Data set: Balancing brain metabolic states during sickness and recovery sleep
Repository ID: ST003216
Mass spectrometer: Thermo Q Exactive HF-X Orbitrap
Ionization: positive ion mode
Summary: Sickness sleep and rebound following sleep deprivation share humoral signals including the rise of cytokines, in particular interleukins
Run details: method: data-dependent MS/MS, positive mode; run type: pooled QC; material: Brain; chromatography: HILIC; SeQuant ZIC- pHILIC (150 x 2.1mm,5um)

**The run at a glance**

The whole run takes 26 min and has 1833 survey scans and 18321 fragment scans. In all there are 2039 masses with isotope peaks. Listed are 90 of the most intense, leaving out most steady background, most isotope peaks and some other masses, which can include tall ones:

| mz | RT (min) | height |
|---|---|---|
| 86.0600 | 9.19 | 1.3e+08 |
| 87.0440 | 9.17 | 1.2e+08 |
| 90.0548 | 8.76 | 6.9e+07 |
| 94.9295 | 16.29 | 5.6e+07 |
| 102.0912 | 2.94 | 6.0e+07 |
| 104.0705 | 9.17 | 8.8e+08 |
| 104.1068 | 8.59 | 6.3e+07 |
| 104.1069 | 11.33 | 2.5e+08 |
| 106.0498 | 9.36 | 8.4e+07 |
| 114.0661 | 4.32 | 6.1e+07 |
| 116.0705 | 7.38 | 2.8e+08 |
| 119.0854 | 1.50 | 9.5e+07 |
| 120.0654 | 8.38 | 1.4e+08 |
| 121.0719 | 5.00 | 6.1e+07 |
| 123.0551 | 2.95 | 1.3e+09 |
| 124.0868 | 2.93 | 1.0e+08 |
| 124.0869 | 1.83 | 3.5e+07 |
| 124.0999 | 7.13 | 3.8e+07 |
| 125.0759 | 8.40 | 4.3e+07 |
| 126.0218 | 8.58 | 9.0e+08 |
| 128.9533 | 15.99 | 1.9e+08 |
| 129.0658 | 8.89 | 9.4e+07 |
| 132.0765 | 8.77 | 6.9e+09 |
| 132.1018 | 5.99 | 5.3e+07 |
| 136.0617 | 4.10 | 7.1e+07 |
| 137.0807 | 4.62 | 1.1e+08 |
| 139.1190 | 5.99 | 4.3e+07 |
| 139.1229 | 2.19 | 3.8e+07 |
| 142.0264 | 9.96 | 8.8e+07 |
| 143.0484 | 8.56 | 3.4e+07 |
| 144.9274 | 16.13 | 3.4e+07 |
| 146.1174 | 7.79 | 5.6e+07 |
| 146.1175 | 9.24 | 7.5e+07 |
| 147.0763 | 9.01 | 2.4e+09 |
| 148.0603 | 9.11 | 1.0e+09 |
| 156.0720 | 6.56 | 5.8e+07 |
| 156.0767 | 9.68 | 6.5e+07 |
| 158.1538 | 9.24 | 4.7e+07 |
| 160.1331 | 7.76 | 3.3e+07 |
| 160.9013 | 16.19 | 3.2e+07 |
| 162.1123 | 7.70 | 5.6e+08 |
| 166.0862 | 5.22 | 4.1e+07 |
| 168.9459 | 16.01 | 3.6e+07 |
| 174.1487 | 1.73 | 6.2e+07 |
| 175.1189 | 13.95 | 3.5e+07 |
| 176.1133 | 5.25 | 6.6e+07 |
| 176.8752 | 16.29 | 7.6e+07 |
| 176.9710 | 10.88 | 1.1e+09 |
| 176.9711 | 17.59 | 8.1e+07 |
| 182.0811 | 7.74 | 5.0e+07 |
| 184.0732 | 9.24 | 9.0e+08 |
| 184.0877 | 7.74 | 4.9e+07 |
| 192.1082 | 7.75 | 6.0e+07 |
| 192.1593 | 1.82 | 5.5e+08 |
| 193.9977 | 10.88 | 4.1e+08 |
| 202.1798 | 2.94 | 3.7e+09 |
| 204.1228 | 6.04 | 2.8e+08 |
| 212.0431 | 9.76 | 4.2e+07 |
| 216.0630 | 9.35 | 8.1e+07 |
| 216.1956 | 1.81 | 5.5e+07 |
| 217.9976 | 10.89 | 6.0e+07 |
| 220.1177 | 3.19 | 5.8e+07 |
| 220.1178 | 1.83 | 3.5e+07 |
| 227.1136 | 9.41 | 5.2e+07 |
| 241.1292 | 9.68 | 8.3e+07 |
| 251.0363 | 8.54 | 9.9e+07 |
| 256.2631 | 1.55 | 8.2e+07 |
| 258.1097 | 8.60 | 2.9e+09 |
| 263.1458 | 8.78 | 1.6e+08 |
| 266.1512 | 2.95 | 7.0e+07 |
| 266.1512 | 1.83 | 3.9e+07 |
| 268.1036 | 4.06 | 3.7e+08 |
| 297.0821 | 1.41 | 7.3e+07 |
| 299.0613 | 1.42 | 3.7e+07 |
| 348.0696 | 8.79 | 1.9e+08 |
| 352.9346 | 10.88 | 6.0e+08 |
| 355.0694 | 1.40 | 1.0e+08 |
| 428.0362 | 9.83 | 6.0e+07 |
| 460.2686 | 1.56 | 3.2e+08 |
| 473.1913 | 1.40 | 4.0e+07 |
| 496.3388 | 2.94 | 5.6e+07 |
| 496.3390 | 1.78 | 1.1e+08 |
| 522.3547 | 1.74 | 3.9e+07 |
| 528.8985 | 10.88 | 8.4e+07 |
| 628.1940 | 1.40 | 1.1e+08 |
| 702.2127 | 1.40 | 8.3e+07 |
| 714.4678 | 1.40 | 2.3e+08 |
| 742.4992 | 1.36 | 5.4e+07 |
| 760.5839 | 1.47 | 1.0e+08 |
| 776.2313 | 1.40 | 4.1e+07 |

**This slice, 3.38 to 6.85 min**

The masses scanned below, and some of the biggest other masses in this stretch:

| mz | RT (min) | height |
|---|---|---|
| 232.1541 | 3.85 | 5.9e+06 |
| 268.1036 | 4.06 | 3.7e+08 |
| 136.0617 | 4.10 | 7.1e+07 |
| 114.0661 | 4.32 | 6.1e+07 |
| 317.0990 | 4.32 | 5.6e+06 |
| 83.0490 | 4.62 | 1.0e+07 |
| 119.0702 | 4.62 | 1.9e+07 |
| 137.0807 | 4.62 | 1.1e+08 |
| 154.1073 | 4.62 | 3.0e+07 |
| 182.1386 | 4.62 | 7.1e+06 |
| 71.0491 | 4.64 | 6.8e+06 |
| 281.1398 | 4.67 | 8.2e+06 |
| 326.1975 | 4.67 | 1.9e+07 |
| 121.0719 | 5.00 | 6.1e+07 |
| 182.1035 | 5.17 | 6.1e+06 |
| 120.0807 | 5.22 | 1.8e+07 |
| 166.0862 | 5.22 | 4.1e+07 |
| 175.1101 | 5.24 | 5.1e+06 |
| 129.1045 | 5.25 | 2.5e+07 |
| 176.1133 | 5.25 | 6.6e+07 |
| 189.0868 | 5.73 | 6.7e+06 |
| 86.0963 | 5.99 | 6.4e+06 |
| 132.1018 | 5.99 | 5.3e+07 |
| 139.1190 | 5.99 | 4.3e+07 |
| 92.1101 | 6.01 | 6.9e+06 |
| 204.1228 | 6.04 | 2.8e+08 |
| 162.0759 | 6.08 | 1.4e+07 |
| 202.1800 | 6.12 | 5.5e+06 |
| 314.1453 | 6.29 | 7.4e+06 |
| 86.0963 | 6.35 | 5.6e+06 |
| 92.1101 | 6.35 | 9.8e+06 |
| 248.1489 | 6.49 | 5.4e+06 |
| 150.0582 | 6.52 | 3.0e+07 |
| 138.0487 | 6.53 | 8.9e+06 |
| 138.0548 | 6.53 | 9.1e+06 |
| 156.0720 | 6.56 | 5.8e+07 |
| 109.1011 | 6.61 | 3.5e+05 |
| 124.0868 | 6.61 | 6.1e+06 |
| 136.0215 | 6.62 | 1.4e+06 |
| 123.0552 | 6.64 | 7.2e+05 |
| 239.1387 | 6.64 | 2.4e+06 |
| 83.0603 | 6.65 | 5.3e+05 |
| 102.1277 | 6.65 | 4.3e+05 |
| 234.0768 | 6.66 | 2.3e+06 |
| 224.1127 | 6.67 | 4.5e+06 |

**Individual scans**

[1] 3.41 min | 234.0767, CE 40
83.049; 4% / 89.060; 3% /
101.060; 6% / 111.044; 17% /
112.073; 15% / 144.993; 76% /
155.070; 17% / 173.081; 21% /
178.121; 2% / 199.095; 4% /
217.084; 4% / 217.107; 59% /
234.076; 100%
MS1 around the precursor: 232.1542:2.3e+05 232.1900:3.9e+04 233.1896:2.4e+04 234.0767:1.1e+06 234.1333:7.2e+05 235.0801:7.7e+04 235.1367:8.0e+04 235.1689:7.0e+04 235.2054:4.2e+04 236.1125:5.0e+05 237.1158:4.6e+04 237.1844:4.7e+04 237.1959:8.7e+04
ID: Likely formula C7H17NO4S ([M+Na]+, ion C7H17NNaO4S+).
Structure candidates for C7H17NO4S [M+Na]+, most likely first: C[N+](C)(CCO)CCCS(=O)(=O)[O-] (35%) | other (65%)

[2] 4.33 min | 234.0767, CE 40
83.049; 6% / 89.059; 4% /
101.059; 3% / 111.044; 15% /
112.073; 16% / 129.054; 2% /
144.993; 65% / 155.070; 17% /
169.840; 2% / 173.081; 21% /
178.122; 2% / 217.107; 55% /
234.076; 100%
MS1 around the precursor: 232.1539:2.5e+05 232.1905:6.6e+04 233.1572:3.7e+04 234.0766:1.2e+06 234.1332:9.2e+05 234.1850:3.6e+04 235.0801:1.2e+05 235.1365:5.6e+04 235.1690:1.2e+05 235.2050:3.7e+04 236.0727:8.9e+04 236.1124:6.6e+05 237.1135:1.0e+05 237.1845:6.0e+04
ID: Likely formula C7H17NO4S ([M+Na]+, ion C7H17NNaO4S+).
Structure candidates for C7H17NO4S [M+Na]+, most likely first: C[N+](C)(CCO)CCCS(=O)(=O)[O-] (35%) | other (65%)

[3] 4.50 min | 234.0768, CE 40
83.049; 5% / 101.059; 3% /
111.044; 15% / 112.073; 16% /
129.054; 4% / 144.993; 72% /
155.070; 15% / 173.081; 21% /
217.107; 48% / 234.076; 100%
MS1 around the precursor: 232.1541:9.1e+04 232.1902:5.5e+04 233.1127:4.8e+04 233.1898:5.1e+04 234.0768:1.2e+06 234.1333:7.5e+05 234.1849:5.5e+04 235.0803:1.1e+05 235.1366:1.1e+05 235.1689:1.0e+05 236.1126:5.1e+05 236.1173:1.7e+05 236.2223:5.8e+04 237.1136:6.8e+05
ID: Likely formula C7H17NO4S ([M+Na]+, ion C7H17NNaO4S+). Class: Organic sulfonic acids and derivatives.
Structure candidates for C7H17NO4S [M+Na]+, most likely first: C[N+](C)(CCO)CCCS(=O)(=O)[O-] (35%) | other (65%)

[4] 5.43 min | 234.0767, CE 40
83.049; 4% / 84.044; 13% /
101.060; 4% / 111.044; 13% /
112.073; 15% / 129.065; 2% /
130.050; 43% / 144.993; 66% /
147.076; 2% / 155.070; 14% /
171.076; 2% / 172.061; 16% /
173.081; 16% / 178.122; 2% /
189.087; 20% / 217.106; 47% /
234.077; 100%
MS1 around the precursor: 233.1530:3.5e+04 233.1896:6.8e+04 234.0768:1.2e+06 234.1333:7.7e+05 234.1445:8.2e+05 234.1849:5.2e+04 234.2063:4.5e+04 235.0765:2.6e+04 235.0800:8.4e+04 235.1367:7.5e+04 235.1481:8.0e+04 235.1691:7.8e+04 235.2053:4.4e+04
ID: Likely formula C7H17NO4S ([M+Na]+, ion C7H17NNaO4S+). The spectrum may be mixed.
Structure candidates for C7H17NO4S [M+Na]+, most likely first: C[N+](C)(CCO)CCCS(=O)(=O)[O-] (40%) | 3-[3-hydroxypropyl(methyl)amino]propane-1-sulfonic acid, CN(CCCO)CCCS(=O)(=O)O (3%) | other (57%)

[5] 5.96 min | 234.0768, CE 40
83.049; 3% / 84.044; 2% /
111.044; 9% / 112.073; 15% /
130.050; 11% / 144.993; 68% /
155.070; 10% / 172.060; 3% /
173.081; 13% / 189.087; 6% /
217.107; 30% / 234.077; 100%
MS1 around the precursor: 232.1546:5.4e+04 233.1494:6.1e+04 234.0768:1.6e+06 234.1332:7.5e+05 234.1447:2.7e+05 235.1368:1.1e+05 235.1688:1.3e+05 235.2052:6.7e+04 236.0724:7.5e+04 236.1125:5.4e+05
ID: Likely formula C7H17NO4S ([M+Na]+, ion C7H17NNaO4S+).
Structure candidates for C7H17NO4S [M+Na]+, most likely first: C[N+](C)(CCO)CCCS(=O)(=O)[O-] (34%) | other (66%)

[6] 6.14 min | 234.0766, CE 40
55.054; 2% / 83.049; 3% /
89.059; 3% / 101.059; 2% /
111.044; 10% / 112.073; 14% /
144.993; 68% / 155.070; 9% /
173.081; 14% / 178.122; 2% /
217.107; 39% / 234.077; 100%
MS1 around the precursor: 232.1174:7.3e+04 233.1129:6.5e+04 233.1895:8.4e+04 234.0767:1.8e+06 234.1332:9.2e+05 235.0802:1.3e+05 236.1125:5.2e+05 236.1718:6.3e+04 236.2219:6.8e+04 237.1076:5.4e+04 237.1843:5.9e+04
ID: Likely formula C7H17NO4S ([M+Na]+, ion C7H17NNaO4S+). Class: Organic sulfonic acids and derivatives.
Structure candidates for C7H17NO4S [M+Na]+, most likely first: C[N+](C)(CCO)CCCS(=O)(=O)[O-] (35%) | other (65%)

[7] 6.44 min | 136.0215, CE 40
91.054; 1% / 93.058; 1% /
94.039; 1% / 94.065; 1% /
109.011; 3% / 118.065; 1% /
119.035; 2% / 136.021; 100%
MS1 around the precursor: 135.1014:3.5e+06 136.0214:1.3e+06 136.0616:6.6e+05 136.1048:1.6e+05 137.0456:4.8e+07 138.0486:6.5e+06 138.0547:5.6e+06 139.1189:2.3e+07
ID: Losses from the precursor: HCN to 109.011. Ion formula probably C7H6NS+.

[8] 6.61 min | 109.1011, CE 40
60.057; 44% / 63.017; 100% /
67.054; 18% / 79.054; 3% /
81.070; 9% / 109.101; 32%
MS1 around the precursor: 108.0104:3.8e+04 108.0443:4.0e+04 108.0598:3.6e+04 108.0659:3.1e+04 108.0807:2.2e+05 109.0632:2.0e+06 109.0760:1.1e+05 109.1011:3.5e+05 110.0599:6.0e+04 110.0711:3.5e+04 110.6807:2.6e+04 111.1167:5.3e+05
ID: Composition C8H13+; not identified further. May be an in-source fragment. Much of the strong signal is not assigned to this ion. The spectrum may be mixed.

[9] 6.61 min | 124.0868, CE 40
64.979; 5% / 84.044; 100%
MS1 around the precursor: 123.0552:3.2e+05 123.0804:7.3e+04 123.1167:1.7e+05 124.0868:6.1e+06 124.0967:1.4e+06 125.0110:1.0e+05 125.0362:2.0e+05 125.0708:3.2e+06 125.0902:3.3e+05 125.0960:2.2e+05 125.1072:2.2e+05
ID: Ion formula probably C6H10N3+. Much of the strong signal is not assigned to this ion.

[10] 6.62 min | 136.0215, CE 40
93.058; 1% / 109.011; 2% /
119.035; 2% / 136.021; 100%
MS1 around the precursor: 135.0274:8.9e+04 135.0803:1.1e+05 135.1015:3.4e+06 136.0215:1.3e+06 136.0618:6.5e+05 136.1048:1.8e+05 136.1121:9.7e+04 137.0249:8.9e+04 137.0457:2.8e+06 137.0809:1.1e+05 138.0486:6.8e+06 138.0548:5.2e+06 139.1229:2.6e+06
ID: Composition C7H6NS+; not identified further.

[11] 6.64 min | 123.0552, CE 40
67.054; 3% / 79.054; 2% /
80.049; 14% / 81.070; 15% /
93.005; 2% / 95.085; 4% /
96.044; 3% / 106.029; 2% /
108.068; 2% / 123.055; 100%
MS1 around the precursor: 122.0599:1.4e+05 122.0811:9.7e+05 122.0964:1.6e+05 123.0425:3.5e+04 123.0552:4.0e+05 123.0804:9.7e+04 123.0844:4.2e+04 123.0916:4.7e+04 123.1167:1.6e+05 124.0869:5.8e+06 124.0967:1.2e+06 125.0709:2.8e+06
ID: Losses from the precursor: HNCO to 80.049. Composition C6H7N2O+; not identified further. The spectrum may be mixed.

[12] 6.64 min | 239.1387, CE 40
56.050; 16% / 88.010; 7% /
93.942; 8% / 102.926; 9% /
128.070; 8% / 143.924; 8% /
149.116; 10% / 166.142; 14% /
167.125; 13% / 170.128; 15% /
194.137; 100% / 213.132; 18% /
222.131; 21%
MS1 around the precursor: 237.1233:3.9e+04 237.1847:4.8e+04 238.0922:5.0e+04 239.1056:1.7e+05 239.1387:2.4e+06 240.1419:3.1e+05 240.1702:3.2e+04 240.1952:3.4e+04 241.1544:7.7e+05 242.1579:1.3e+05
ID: Low-mass fragments fit 170.128 C8H16N3O+, 56.050 C3H6N+.

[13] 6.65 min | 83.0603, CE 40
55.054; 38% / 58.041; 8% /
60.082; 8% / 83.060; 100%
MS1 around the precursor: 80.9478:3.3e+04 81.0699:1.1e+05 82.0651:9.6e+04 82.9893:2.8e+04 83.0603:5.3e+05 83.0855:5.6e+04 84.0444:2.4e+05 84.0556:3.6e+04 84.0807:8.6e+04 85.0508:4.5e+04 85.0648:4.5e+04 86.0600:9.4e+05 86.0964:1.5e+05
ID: Composition C4H7N2+; not identified further.

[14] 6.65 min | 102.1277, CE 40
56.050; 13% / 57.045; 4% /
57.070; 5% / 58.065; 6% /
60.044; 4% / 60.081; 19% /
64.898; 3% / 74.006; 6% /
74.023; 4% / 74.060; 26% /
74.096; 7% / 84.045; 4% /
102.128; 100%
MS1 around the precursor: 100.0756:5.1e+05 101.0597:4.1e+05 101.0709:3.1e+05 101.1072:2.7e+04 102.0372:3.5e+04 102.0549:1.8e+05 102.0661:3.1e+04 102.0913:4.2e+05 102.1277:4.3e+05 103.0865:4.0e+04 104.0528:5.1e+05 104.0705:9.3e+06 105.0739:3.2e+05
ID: Losses from the precursor: C3H6 to 60.081. Composition C6H16N+; not identified further. May be an in-source fragment. The spectrum may be mixed.

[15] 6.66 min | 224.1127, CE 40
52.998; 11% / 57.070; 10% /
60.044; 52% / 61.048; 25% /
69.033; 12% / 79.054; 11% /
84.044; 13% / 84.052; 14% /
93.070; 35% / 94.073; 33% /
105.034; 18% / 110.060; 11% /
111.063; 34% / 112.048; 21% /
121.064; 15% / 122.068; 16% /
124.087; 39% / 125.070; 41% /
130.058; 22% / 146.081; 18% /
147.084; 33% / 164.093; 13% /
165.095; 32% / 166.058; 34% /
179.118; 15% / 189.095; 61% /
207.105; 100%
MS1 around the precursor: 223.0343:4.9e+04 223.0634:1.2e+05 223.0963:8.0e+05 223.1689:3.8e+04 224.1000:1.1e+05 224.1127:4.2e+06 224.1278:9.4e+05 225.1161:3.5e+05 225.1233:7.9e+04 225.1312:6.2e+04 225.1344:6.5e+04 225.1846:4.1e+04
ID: Composition C8H18NO6+; not identified further. This scan alone may not settle the call. Much of the strong signal is not assigned to this ion.

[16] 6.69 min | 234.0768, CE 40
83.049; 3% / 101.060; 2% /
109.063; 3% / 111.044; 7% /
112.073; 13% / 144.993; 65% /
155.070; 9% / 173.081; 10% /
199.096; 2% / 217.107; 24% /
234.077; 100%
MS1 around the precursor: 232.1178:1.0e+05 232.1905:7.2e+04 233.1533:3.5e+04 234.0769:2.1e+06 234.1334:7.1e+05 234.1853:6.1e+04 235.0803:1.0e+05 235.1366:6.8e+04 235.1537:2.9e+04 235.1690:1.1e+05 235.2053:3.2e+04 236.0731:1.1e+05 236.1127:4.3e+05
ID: Likely formula C7H17NO4S ([M+Na]+, ion C7H17NNaO4S+).
Structure candidates for C7H17NO4S [M+Na]+, most likely first: C[N+](C)(CCO)CCCS(=O)(=O)[O-] (35%) | other (65%)

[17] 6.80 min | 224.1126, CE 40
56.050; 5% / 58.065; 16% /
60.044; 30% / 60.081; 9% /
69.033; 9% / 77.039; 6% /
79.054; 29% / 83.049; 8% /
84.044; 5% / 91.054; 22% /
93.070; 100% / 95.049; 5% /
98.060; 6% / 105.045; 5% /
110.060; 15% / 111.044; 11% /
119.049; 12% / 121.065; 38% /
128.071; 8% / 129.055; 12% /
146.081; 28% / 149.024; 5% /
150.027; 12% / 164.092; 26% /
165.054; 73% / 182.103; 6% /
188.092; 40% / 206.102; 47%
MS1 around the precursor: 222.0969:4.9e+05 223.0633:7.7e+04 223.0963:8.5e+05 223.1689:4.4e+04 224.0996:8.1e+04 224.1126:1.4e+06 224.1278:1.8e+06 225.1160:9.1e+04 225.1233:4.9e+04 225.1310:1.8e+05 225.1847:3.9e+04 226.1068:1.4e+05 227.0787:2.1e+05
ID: Likely formula C8H17NO6 ([M+H]+, ion C8H18NO6+). Class: Organooxygen compounds.
Structure candidates for C8H17NO6 [M+H]+, most likely first: N-(1,3,4,5,6-pentahydroxyhexan-2-yl)acetamide, CC(=O)NC(CO)C(O)C(O)C(O)CO (23%) | N-[(2S,3R,4R,5R)-2,3,4,5,6-pentahydroxyhexyl]acetamide, CC(=O)NCC(O)C(O)C(O)C(O)CO (11%) | CC(=O)NCC(O)OC(CO)C(O)CO (5%) | other (61%)

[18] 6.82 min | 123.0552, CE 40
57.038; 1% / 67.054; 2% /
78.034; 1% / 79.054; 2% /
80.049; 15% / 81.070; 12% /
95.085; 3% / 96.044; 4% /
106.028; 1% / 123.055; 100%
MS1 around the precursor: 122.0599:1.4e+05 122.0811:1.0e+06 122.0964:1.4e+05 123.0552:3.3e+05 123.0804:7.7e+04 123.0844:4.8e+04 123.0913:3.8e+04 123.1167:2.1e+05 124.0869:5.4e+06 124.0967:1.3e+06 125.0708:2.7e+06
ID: Losses from the precursor: HNCO to 80.049. [M+H]+ of C6H6N2O; probably Nicotinamide, NC(=O)c1cccnc1 or a near isomer. The spectrum may be mixed.
Structure candidates for C6H6N2O [M+H]+, most likely first: Nicotinamide, NC(=O)c1cccnc1 (47%) | other (53%)

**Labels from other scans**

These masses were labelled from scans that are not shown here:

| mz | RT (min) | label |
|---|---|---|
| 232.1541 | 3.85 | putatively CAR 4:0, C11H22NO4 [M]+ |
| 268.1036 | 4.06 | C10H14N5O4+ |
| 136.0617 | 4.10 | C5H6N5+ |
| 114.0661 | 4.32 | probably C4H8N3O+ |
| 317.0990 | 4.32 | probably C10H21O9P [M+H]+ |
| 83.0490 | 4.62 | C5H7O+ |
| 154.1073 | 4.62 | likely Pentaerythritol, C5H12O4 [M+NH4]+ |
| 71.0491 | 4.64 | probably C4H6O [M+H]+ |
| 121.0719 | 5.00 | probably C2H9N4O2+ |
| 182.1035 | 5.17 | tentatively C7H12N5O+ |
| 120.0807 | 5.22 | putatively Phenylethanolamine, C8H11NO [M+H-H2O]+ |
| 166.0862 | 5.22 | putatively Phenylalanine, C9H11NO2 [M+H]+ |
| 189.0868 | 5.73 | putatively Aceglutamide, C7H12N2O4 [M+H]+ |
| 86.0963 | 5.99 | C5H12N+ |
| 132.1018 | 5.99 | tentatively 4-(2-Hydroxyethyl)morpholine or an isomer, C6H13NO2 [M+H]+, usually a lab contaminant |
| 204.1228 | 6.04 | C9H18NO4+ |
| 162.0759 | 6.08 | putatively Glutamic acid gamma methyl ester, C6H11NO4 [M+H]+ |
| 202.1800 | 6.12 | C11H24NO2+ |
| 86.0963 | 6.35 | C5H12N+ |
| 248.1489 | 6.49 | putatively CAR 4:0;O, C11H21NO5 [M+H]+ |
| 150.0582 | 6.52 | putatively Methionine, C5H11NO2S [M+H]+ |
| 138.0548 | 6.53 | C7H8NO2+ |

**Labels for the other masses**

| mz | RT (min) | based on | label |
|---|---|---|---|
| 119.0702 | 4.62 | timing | probably [M+H-H2O]+ of the molecule that gives 154.1073 (likely Pentaerythritol) |
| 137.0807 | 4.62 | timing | probably [M+H]+ of the molecule that gives 154.1073 (likely Pentaerythritol) |
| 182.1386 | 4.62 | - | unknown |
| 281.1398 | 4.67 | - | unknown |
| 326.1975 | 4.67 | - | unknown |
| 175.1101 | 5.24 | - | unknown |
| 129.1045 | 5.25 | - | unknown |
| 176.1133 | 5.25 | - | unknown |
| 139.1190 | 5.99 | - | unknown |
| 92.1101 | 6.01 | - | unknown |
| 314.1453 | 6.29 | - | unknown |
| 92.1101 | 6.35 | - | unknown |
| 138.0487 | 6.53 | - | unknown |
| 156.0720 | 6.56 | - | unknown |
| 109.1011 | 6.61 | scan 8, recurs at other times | probably C8H13+ (the spectrum may be mixed) (perhaps background, or a peak's tail) |
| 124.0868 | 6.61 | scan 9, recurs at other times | tentatively C6H10N3+ (the spectrum may be mixed) (perhaps background, or a peak's tail) |
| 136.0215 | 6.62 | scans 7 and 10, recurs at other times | tentatively C7H6NS+ (perhaps background, or a peak's tail) |
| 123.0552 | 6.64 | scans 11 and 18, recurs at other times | likely Nicotinamide or an isomer, C6H6N2O [M+H]+ (the spectrum may be mixed) (perhaps background, or a peak's tail) |
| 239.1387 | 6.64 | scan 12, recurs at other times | unknown (perhaps background, or a peak's tail) |
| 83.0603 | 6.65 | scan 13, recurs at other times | probably C4H7N2+ (perhaps background, or a peak's tail) |
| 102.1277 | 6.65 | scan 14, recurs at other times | probably C6H16N+ (the spectrum may be mixed) (perhaps background, or a peak's tail) |
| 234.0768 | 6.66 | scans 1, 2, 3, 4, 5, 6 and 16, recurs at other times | probably C7H17NO4S [M+Na]+ (perhaps background, or a peak's tail) |
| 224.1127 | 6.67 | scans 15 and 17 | probably C8H17NO6 [M+H]+ |

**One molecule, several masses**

- At 4.62 min, 3 masses probably come from one molecule, likely Pentaerythritol (C5H12O4): 154.1073 [M+NH4]+, 137.0807 [M+H]+ and 119.0702 [M+H-H2O]+.